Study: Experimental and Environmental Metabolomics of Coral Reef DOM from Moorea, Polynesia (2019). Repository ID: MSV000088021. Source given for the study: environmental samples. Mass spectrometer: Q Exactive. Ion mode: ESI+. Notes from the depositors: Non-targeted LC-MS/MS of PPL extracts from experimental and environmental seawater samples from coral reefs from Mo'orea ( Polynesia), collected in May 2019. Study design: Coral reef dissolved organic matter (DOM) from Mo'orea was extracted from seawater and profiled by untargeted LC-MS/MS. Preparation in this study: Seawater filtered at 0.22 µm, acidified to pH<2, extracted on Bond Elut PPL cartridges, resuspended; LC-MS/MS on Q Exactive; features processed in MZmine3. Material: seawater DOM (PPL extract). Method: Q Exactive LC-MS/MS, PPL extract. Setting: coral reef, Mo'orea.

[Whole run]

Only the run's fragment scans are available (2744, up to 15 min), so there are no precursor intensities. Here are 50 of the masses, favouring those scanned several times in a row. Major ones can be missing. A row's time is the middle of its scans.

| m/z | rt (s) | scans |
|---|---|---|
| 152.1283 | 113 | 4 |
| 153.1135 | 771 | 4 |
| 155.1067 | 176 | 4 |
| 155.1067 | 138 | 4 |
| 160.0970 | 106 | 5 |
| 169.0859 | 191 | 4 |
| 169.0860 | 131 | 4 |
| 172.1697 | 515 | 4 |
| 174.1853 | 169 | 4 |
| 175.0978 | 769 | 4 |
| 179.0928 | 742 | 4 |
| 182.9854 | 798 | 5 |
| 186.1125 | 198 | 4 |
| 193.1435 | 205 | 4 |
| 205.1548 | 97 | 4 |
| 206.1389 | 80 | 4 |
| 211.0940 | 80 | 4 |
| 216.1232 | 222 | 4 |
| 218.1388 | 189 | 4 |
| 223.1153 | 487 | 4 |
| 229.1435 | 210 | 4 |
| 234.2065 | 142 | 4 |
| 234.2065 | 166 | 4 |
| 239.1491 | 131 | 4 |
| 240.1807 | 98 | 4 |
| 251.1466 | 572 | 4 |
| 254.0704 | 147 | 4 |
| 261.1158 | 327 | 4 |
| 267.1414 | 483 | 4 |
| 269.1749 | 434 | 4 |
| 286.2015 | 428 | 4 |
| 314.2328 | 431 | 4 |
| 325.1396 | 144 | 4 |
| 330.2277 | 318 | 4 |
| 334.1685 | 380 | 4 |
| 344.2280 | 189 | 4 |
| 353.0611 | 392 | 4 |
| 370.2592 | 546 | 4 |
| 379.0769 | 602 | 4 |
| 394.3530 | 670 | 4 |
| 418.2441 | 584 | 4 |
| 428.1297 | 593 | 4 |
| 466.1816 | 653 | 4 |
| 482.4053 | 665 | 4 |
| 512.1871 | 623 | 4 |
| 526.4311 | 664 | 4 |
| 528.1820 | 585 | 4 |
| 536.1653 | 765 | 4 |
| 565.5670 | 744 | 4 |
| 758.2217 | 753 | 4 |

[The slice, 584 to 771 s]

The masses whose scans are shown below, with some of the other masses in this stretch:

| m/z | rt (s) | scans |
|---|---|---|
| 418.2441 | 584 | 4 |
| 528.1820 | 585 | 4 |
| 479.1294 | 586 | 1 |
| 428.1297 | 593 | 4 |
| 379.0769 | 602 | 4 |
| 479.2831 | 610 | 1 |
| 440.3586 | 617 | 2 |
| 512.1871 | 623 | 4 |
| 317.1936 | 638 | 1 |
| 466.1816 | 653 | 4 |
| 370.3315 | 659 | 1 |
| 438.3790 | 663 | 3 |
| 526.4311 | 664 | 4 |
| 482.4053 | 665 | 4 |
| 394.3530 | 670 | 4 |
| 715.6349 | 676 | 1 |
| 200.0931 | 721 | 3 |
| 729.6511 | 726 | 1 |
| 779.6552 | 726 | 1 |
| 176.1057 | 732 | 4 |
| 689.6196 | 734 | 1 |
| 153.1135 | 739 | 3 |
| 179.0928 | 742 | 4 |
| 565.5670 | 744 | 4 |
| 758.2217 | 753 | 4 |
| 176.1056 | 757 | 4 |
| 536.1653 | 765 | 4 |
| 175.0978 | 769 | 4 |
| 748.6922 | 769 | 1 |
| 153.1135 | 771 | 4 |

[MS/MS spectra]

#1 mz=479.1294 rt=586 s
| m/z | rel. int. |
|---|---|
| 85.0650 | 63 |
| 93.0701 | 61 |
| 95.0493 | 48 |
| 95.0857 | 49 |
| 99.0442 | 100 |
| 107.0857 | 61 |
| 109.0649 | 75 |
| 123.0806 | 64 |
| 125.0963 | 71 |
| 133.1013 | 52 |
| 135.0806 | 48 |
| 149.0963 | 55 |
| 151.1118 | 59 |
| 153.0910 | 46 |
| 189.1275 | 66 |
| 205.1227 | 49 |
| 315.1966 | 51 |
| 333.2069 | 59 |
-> By mass alone: 125.0963 C8H13O+, 109.0649 C7H9O+, 99.0442 C5H7O2+, 93.0701 C7H9+, 85.0650 C5H9O+.

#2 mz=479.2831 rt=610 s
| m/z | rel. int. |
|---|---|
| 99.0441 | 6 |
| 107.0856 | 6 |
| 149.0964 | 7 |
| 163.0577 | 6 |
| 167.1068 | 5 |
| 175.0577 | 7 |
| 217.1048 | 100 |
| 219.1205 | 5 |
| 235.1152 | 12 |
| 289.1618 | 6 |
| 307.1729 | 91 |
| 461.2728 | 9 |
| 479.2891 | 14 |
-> Peaks explained: 461.2728 C27H41O4S+, 307.1729 C18H27O2S+, 235.1152 C14H19OS+, 217.1048 C14H17S+. Tentative composition C27H43O5S+. (p = 0.56)

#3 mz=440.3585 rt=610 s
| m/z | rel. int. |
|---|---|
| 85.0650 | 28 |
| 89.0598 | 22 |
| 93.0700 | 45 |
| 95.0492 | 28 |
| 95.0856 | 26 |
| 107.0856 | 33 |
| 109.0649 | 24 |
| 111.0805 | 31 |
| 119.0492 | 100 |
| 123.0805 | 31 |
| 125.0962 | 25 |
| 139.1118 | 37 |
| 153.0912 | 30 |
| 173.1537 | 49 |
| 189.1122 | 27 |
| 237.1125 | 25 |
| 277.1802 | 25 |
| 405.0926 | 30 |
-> Tentatively CCCCCCCCCCOCCOCCOCCOCCOCCOCCO or a related isomer (C22H46O7, [M+NH4]+). (p = 0.50). Class: Organooxygen compounds. This scan alone may not settle the call.
Ranked candidates for C22H46O7 [M+NH4]+: CCCCCCCCCCOCCOCCOCCOCCOCCOCCO (39%); CC(C)CCCCCCCOCCOCCOCCOCCOCCOCCO (4%); other (57%)

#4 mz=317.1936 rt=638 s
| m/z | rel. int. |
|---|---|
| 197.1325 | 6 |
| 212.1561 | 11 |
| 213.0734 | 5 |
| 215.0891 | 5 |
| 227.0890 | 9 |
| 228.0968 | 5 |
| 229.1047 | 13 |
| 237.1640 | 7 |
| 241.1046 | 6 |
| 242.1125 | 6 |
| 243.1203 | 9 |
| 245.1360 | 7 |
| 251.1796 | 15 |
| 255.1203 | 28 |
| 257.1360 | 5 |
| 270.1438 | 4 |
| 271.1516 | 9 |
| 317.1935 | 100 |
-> Assigned product ions: 271.1516 C18H23S+, 255.1203 C17H19S+, 251.1796 C19H23+, 229.1047 C15H17S+. The ion is best explained as C20H29OS+.

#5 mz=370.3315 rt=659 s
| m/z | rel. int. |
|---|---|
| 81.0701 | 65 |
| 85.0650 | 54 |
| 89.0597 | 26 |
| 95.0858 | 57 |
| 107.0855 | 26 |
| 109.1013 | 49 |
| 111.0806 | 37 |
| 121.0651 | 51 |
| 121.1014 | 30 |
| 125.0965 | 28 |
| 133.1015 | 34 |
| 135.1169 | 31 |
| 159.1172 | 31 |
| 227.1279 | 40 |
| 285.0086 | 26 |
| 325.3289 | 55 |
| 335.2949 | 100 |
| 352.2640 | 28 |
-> Fragments: 335.2949 C22H39O2+, 95.0858 C7H11+, 85.0650 C5H9O+, 81.0701 C6H9+. Ion formula C22H44NO3+; adduct and structure open. (p = 0.97)

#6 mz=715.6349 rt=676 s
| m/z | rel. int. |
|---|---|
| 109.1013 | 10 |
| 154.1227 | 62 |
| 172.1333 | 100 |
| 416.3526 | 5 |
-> Assigned ions: 172.1333 C9H18NO2+, 154.1227 C9H16NO+, 109.1013 C8H13+. The ion is best explained as C45H83N2O4+.

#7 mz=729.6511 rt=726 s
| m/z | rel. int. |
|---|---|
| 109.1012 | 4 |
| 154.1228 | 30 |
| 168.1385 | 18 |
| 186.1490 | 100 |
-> Tentative formulas, best first: C46H85N2O4+ 0.71. Under C46H85N2O4+: fragments: 186.1490 C10H20NO2+, 168.1385 C10H18NO+, 154.1228 C9H16NO+, 109.1012 C8H13+.

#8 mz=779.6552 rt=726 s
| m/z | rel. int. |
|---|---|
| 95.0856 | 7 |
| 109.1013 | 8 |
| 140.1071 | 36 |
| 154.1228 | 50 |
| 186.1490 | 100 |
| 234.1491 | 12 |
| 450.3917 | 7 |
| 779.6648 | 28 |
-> By mass alone: 154.1228 C9H16NO+, 140.1071 C8H14NO+, 109.1013 C8H13+, 95.0856 C7H11+.

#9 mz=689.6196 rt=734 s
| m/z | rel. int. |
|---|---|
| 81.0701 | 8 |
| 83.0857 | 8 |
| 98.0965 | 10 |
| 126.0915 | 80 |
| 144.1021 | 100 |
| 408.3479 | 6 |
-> Fragment formulas: 144.1021 C7H14NO2+, 126.0915 C7H12NO+, 98.0965 C6H12N+, 83.0857 C6H11+. Level 4: C43H81N2O4+.

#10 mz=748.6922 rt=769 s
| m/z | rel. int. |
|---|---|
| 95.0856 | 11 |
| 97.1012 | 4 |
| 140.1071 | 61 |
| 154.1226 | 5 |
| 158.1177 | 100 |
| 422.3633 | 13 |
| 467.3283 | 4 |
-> By mass alone: 158.1177 C8H16NO2+, 140.1071 C8H14NO+, 95.0856 C7H11+. Tentative formulas, best first: C46H90N3O4+ 0.28.

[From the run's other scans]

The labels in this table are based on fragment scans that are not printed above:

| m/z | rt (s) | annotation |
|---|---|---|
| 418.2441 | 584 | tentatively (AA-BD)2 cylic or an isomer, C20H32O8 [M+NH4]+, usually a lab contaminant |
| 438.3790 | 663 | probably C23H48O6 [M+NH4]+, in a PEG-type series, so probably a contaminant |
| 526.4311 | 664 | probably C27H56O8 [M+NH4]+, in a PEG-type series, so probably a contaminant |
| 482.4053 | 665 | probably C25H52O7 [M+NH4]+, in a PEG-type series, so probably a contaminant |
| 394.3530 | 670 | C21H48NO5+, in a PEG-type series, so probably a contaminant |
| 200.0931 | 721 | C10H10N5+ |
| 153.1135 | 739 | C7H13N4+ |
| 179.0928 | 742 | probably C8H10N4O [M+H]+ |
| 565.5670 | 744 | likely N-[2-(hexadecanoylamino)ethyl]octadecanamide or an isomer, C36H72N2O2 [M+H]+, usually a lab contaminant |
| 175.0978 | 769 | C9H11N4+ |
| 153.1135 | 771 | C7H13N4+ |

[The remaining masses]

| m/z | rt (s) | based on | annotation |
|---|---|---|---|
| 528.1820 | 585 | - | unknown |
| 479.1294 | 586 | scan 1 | unknown |
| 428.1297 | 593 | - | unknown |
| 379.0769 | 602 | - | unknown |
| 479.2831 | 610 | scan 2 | tentatively C27H43O5S+ |
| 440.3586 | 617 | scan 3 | tentatively CCCCCCCCCCOCCOCCOCCOCCOCCOCCO or an isomer, C22H46O7 [M+NH4]+, usually a lab contaminant |
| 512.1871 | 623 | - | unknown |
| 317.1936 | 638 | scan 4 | C20H29OS+ |
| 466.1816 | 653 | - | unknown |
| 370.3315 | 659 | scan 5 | C22H44NO3+ |
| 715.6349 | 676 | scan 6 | C45H83N2O4+ |
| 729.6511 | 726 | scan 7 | unknown |
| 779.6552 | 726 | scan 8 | unknown |
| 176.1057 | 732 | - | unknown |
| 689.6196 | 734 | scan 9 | C43H81N2O4+ |
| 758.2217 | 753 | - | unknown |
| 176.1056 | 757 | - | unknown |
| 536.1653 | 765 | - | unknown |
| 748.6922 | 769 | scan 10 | unknown |